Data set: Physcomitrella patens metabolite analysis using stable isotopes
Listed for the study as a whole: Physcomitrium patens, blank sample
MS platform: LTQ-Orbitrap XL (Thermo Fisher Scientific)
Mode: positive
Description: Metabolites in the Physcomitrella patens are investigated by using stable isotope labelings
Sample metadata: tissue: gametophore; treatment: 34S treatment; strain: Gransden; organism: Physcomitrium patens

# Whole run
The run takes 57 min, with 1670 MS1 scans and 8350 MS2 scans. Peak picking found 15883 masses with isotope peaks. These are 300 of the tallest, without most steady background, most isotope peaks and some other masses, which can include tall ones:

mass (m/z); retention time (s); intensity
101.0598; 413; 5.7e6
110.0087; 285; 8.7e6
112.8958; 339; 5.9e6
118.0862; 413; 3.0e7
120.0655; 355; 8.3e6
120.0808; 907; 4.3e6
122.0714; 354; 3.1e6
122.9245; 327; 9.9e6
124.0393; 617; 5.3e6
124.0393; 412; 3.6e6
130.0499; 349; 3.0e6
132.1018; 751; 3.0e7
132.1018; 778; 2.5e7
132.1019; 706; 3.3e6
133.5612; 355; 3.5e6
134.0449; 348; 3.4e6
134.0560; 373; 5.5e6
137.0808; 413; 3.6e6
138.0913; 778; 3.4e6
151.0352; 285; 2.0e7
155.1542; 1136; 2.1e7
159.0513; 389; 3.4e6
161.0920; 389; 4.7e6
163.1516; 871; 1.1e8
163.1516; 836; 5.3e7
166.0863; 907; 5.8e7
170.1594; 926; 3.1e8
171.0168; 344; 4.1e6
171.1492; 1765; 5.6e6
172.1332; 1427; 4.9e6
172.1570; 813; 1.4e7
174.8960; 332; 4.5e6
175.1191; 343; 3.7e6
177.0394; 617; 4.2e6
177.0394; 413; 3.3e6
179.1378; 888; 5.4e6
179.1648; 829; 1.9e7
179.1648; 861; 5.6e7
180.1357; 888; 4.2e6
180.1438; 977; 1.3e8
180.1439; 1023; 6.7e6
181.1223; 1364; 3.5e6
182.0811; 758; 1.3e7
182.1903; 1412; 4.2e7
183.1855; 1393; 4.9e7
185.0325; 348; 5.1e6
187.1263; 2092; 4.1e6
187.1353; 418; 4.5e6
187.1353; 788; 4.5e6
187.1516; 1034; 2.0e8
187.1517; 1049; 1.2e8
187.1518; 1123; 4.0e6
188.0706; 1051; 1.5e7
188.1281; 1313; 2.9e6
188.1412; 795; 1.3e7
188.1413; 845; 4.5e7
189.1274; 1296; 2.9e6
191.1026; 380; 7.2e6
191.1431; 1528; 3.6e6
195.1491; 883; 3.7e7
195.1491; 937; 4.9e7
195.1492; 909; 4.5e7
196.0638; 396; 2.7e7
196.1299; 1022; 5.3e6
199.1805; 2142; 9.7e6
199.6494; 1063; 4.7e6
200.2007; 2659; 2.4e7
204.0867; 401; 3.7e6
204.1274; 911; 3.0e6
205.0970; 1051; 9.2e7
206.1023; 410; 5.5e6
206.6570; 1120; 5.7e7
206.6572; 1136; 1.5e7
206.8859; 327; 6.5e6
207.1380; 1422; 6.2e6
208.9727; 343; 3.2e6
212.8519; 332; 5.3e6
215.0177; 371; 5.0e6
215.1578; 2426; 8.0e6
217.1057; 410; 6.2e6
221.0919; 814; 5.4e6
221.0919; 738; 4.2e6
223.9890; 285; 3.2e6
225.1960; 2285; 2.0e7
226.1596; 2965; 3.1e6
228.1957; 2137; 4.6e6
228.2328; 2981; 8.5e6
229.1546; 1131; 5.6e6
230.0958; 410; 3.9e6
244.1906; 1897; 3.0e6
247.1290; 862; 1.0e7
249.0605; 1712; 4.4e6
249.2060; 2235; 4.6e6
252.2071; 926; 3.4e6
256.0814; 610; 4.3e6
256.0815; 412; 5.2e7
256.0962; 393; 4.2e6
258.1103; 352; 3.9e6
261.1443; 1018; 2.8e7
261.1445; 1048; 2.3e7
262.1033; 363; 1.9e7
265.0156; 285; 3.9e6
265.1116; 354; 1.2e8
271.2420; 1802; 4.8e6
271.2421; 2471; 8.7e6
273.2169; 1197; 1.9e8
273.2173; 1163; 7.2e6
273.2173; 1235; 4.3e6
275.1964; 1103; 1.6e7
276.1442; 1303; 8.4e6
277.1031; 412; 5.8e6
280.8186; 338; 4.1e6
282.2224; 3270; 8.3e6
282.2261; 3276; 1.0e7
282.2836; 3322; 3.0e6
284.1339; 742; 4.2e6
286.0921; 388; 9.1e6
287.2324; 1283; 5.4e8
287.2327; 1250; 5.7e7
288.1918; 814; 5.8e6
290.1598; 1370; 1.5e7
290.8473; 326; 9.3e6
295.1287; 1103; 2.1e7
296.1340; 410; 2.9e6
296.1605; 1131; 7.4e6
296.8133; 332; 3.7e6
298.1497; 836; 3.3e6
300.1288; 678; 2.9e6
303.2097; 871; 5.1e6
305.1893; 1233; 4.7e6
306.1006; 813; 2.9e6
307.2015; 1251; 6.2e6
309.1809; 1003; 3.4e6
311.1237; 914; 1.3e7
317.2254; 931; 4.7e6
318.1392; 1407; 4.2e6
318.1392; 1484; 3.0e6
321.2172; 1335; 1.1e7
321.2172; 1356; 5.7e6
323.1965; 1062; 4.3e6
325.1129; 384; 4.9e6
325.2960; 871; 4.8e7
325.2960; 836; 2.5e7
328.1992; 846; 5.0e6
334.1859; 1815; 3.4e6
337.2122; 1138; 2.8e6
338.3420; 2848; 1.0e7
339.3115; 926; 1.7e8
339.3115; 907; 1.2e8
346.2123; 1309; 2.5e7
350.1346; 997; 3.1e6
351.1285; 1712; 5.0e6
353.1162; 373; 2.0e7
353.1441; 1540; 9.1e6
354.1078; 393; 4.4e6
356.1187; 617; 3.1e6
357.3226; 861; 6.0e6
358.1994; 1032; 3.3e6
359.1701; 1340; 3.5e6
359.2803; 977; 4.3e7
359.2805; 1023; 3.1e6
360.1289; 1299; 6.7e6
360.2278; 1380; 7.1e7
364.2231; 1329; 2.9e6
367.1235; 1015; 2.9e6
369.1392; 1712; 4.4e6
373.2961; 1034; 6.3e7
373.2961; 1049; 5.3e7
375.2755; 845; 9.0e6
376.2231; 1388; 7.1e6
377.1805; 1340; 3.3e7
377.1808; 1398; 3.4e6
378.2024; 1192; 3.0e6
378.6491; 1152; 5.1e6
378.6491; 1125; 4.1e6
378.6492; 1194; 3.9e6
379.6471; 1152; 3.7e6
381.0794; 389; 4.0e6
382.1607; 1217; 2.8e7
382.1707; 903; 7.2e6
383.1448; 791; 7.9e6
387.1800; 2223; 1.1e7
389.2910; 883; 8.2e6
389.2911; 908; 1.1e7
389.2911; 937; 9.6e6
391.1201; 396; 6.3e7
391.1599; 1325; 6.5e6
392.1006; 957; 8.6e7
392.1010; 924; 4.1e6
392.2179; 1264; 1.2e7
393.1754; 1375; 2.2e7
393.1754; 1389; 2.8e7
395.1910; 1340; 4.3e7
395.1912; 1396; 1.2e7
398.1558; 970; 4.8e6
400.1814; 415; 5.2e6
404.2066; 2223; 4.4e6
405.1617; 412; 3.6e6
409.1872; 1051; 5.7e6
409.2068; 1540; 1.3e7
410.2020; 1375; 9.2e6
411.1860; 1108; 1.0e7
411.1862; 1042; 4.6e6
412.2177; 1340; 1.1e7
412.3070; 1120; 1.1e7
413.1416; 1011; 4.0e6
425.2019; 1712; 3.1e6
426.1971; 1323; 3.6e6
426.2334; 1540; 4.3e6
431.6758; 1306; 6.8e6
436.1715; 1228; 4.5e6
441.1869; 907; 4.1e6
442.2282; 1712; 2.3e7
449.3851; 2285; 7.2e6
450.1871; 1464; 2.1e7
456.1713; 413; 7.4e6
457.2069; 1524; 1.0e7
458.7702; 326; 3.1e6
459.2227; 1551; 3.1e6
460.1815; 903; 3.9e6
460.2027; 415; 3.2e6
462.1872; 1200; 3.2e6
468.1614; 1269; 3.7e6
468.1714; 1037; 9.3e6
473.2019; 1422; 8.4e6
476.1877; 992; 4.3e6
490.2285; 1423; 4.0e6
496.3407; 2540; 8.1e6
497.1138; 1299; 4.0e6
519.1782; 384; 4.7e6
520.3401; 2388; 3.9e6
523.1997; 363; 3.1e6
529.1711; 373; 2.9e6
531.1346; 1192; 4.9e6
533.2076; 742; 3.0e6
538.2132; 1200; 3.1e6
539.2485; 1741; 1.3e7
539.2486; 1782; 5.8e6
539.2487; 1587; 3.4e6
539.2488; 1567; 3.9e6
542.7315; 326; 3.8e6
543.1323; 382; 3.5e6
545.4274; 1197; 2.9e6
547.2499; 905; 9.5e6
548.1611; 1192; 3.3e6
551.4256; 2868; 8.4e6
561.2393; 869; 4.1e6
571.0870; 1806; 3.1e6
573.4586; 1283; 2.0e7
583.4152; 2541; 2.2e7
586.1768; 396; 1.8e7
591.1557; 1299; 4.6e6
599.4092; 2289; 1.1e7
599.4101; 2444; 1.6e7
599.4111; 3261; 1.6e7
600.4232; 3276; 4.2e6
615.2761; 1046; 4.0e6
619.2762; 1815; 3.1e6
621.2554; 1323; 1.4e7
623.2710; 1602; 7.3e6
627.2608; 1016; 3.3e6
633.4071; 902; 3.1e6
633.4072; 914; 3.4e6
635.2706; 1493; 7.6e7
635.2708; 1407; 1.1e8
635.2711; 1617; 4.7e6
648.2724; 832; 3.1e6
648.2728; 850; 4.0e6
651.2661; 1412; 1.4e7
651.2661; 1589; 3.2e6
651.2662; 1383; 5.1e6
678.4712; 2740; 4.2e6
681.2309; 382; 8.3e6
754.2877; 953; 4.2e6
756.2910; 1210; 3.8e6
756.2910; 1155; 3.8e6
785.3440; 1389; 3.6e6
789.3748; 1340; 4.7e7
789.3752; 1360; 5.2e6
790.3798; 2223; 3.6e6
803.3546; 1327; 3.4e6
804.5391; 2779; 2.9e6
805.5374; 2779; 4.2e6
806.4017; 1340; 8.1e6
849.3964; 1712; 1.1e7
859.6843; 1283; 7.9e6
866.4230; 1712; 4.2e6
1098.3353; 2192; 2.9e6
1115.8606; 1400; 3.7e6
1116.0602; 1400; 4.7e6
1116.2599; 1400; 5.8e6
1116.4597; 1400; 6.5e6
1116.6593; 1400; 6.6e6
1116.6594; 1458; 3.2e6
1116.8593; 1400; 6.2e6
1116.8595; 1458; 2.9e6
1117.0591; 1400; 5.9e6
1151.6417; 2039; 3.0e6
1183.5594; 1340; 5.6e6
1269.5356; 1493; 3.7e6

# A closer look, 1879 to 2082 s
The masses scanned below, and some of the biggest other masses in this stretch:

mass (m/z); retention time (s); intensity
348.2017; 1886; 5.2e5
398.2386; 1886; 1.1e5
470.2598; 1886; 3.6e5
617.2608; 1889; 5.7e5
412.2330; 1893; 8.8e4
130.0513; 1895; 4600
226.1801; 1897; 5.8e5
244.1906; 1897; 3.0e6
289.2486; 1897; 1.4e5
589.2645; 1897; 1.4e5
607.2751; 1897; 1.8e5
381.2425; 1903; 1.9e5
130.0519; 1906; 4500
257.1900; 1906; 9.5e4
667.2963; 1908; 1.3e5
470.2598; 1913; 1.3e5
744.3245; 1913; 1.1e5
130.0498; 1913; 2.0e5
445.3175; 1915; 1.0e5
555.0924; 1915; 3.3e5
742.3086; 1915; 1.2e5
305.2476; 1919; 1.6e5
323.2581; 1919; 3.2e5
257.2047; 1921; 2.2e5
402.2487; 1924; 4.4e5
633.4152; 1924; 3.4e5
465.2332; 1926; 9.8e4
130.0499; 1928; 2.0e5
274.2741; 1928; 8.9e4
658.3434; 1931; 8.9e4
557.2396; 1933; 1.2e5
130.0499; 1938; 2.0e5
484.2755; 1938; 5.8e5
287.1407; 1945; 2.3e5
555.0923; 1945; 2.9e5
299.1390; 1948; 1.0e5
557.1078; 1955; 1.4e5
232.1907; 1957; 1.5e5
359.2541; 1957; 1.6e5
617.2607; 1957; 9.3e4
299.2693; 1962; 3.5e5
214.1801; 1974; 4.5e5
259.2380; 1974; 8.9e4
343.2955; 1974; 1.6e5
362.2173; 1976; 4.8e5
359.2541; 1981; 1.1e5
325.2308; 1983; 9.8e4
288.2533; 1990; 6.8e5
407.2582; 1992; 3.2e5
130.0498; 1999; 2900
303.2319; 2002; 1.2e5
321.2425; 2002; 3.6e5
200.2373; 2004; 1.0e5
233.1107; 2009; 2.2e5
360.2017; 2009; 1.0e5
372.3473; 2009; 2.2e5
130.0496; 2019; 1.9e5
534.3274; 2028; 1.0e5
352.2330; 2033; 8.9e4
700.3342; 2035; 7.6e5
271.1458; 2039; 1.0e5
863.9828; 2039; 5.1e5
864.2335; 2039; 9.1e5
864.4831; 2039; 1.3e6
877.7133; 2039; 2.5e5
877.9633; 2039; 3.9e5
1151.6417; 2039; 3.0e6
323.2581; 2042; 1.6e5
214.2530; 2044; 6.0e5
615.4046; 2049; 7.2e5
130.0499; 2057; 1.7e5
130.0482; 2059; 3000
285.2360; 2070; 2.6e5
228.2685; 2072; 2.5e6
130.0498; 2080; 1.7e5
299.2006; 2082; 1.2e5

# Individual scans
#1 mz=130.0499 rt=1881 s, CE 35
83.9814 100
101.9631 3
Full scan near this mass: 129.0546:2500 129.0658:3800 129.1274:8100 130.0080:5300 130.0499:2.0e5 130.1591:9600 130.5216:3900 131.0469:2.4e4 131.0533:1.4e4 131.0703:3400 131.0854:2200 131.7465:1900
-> Tentative composition C5H8NO3+. A better scan would help confirm this. Much of the strong signal is not assigned to this ion.

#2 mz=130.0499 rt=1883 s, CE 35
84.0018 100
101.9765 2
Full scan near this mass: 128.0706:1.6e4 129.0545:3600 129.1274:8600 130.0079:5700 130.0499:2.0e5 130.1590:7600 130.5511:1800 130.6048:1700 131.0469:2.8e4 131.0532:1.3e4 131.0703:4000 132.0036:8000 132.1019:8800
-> Tentative composition C5H8NO3+. A better scan would help confirm this. Much of the strong signal is not assigned to this ion.

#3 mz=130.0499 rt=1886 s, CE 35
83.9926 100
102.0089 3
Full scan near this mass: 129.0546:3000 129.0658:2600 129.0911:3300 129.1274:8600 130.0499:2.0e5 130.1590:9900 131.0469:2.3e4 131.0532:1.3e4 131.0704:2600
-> Tentative composition C5H8NO3+. A better scan would help confirm this. Much of the strong signal is not assigned to this ion.

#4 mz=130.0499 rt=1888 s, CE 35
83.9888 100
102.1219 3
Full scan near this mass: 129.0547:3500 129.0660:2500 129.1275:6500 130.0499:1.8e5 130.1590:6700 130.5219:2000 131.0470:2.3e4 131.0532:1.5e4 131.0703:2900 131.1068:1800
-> Tentative composition C5H8NO3+. A better scan would help confirm this. Much of the strong signal is not assigned to this ion.

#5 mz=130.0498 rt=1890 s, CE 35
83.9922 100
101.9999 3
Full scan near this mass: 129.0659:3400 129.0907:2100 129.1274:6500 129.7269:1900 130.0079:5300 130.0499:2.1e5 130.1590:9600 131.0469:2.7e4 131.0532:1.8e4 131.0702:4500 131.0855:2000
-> Tentative composition C5H8NO3+. A better scan would help confirm this. Much of the strong signal is not assigned to this ion.

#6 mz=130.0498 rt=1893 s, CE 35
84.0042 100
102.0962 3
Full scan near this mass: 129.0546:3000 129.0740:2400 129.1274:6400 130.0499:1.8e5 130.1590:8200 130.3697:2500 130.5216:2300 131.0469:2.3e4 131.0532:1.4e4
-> Tentative composition C5H8NO3+. Much of the strong signal is not assigned to this ion.

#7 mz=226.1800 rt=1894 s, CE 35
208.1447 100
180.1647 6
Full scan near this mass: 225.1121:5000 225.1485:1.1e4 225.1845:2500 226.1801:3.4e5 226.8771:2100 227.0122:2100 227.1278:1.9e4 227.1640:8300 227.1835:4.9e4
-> Composition C13H24NO2+; not identified further. Another ion of the same compound would help confirm this.

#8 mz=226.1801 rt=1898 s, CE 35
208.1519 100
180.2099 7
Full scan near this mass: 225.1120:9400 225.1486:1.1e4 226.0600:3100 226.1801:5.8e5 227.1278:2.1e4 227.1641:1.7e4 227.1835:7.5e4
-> Composition C13H24NO2+; not identified further. Another ion of the same compound would help confirm this. Much of the strong signal is not assigned to this ion.

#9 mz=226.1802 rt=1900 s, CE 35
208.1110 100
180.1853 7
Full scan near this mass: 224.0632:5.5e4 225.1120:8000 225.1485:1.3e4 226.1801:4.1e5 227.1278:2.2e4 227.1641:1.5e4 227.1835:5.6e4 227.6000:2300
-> Composition C13H24NO2+; not identified further. Another ion of the same compound would help confirm this. Much of the strong signal is not assigned to this ion.

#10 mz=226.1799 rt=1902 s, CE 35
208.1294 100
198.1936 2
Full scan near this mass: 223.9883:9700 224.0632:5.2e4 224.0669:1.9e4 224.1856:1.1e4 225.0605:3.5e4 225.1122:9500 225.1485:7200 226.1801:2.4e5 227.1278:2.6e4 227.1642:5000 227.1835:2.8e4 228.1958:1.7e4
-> Composition C13H24NO2+; not identified further. Another ion of the same compound would help confirm this. Much of the strong signal is not assigned to this ion.

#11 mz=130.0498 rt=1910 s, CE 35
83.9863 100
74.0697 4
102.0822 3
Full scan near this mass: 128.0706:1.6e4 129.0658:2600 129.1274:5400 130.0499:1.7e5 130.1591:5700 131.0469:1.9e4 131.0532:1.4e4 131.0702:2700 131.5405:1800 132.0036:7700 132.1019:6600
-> Composition C5H8NO3+; not identified further. A better scan would help confirm this. Much of the strong signal is not assigned to this ion.

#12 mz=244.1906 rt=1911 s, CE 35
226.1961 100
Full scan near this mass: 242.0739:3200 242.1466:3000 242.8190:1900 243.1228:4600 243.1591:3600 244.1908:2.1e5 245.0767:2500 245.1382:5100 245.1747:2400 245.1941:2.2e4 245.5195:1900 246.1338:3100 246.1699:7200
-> Tentative composition C13H26NO3+. A better scan would help confirm this. Much of the strong signal is not assigned to this ion.

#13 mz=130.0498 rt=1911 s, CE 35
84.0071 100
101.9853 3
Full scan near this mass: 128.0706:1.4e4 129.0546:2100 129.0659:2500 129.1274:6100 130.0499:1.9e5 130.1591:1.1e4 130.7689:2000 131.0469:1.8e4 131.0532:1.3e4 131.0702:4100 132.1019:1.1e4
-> Composition C5H8NO3+; not identified further. A better scan would help confirm this.
Peak assignments: m/z 84.0071 C3H2NO2+ (C2H6O lost)

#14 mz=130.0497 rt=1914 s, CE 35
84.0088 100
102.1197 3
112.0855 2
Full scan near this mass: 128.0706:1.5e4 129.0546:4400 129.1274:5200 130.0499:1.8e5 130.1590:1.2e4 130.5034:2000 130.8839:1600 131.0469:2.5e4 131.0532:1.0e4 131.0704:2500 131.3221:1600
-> Composition C5H8NO3+; not identified further.
Peak assignments: m/z 84.0088 C3H2NO2+ (C2H6O lost)

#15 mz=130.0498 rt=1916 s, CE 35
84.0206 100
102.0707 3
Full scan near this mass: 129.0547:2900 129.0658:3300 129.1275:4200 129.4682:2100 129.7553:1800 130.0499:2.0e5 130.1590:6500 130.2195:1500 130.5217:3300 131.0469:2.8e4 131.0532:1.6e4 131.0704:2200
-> Tentative composition C5H8NO3+.

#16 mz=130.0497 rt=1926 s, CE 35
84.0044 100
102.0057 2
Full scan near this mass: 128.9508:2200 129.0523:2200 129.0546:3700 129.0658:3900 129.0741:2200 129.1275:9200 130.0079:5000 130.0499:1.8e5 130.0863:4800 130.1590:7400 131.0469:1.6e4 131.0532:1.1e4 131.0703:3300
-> Tentative composition C5H8NO3+. Much of the strong signal is not assigned to this ion.

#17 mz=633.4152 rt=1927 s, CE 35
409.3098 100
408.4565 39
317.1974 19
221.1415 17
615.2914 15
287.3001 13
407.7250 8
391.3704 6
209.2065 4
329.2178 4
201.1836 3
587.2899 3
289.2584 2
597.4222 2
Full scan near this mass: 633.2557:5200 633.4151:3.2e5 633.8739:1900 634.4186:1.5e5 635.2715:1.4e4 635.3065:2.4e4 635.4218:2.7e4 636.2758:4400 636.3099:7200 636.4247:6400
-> Tentative composition C40H57O6+.
Peak assignments: m/z 409.3098 C28H41O2+; m/z 317.1974 C16H29O6+

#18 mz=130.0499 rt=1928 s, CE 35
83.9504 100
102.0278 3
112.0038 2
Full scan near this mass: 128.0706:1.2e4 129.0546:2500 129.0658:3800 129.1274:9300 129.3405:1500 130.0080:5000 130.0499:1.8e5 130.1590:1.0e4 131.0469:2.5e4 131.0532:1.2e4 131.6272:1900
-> Tentative composition C5H8NO3+. A better scan would help confirm this. Much of the strong signal is not assigned to this ion.

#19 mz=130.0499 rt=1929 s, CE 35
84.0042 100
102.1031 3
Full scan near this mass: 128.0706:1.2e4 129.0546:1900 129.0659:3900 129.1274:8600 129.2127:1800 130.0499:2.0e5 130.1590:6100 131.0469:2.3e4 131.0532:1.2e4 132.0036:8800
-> Tentative composition C5H8NO3+. Much of the strong signal is not assigned to this ion.

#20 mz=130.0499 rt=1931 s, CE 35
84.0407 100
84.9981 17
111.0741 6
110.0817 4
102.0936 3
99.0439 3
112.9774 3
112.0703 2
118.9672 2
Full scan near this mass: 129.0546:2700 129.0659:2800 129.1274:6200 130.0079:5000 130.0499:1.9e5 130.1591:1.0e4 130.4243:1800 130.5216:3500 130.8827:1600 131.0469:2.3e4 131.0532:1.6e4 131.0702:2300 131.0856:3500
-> Tentative composition C5H8NO3+.

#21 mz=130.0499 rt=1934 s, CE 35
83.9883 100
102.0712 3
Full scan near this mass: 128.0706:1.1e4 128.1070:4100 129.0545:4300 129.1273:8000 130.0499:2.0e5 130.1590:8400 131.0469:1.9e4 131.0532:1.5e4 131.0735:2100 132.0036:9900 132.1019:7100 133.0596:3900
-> Tentative composition C5H8NO3+. A better scan would help confirm this. Much of the strong signal is not assigned to this ion.

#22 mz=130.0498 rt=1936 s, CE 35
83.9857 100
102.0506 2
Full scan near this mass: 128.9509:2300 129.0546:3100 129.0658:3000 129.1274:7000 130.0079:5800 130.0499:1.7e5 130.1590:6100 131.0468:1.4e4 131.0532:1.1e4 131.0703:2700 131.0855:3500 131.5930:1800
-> Tentative composition C5H8NO3+. A better scan would help confirm this.

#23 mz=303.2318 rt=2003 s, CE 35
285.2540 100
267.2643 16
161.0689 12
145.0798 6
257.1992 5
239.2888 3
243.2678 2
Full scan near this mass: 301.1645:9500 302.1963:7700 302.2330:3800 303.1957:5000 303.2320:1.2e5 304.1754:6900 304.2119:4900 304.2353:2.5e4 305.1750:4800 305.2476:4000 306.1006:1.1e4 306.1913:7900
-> Tentative composition C20H31O2+. Another ion of the same compound would help confirm this. Much of the strong signal is not assigned to this ion.

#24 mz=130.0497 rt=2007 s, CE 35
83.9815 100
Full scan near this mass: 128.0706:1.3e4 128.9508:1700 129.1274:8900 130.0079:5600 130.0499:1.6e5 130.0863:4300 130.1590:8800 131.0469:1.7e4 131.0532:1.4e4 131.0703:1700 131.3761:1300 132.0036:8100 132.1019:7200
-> Composition C5H8NO3+; not identified further. A better scan would help confirm this. Much of the strong signal is not assigned to this ion.

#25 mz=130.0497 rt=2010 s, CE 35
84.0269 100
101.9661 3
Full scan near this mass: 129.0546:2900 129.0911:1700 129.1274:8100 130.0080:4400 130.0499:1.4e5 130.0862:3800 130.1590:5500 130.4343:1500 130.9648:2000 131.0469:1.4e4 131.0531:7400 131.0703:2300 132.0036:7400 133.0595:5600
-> Composition C5H8NO3+; not identified further. A better scan would help confirm this. Much of the strong signal is not assigned to this ion.

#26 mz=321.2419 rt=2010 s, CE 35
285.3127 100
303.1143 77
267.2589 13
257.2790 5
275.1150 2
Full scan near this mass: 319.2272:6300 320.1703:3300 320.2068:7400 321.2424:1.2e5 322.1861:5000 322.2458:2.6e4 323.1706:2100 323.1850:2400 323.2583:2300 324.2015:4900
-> Tentative composition C20H33O3+. A better scan would help confirm this. Much of the strong signal is not assigned to this ion.

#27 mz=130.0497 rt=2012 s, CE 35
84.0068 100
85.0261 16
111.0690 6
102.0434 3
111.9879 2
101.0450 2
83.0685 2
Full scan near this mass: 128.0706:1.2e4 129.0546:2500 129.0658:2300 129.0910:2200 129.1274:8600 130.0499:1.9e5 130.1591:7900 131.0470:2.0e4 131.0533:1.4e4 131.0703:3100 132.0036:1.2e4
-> Composition C5H8NO3+; not identified further. A better scan would help confirm this.
Peak assignments: m/z 84.0068 C3H2NO2+ (C2H6O lost)

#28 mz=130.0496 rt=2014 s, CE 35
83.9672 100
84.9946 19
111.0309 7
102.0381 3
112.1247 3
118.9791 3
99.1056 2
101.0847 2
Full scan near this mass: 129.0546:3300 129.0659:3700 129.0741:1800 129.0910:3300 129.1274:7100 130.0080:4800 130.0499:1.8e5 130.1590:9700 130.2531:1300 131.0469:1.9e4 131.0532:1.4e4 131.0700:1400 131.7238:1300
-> Composition C5H8NO3+; not identified further. A better scan would help confirm this. Much of the strong signal is not assigned to this ion.

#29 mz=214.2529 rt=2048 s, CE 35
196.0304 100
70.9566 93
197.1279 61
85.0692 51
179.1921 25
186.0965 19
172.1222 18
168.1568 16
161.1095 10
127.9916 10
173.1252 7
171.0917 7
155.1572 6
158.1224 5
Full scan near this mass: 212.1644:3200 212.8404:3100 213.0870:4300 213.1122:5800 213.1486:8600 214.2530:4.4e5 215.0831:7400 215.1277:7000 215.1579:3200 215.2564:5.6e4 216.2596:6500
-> Tentative composition C14H32N+. Much of the strong signal is not assigned to this ion.

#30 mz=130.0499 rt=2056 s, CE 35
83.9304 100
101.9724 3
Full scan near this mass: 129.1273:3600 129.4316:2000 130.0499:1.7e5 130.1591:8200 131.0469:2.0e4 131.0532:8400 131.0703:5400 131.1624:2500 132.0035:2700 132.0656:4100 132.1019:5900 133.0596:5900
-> Tentative composition C5H8NO3+. Much of the strong signal is not assigned to this ion.

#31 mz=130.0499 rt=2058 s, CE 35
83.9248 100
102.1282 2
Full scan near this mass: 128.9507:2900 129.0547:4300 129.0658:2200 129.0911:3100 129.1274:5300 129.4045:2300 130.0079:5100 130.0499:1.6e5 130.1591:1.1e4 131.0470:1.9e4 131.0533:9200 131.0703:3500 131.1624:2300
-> Tentative composition C5H8NO3+. Much of the strong signal is not assigned to this ion.

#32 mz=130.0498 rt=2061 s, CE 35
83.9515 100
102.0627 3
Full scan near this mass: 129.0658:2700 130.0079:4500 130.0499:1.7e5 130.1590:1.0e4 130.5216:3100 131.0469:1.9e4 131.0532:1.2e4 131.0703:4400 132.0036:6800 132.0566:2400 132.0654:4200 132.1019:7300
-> Tentative composition C5H8NO3+. Much of the strong signal is not assigned to this ion.

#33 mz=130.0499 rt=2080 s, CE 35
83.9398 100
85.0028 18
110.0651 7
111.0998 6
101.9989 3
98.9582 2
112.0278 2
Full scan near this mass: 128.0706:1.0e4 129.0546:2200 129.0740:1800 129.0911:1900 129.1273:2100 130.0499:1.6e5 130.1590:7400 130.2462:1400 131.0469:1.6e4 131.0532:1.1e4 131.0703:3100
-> Tentative composition C5H8NO3+. Much of the strong signal is not assigned to this ion.

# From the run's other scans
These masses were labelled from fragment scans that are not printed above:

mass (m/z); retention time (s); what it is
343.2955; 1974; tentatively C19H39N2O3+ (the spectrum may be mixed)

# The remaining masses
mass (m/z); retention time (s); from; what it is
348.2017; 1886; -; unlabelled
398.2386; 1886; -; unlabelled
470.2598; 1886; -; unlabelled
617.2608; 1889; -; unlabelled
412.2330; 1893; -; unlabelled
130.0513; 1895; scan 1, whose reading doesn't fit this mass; unlabelled
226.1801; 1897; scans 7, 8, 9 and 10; probably C13H24NO2+
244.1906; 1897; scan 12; tentatively C13H26NO3+ (the spectrum may be mixed)
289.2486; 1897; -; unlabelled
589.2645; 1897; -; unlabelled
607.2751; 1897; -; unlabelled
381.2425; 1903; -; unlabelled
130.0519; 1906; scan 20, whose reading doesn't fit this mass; unlabelled
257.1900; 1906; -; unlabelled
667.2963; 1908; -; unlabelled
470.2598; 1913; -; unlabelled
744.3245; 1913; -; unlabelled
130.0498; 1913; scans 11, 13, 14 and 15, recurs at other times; probably C5H8NO3+ (the spectrum may be mixed) (perhaps background, or a peak's tail)
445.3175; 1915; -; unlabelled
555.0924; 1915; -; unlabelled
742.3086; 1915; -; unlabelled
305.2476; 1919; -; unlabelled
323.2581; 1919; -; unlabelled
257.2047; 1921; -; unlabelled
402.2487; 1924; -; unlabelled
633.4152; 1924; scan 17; tentatively C40H57O6+
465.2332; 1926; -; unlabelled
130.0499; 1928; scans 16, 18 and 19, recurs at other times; tentatively C5H8NO3+ (the spectrum may be mixed) (perhaps background, or a peak's tail)
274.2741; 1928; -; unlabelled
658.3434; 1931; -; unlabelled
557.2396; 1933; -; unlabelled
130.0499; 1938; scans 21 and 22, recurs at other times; tentatively C5H8NO3+ (the spectrum may be mixed) (perhaps background, or a peak's tail)
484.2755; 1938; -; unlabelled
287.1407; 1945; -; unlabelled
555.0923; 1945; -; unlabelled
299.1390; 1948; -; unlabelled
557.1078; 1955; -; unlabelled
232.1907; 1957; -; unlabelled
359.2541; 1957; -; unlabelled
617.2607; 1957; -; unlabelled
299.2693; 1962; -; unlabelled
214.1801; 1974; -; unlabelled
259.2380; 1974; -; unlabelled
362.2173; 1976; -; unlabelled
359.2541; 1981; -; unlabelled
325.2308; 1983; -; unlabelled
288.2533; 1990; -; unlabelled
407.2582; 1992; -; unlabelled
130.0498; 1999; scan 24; probably C5H8NO3+ (the spectrum may be mixed)
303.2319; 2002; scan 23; tentatively C20H31O2+ (the spectrum may be mixed)
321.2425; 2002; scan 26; tentatively C20H33O3+ (the spectrum may be mixed)
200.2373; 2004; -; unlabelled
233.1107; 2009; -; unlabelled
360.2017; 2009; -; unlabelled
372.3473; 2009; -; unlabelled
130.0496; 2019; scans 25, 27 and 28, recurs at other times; probably C5H8NO3+ (the spectrum may be mixed) (perhaps background, or a peak's tail)
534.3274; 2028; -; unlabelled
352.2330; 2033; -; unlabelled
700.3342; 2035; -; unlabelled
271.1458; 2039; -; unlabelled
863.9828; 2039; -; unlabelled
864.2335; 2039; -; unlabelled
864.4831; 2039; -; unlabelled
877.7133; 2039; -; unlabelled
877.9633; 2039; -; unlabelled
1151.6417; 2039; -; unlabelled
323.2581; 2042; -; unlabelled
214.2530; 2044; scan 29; tentatively C14H32N+ (the spectrum may be mixed)
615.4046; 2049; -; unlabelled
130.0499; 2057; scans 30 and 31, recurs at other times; tentatively C5H8NO3+ (the spectrum may be mixed) (perhaps background, or a peak's tail)
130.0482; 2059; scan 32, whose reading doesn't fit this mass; unlabelled
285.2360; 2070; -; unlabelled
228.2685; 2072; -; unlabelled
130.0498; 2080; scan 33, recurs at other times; tentatively C5H8NO3+ (the spectrum may be mixed) (perhaps background, or a peak's tail)
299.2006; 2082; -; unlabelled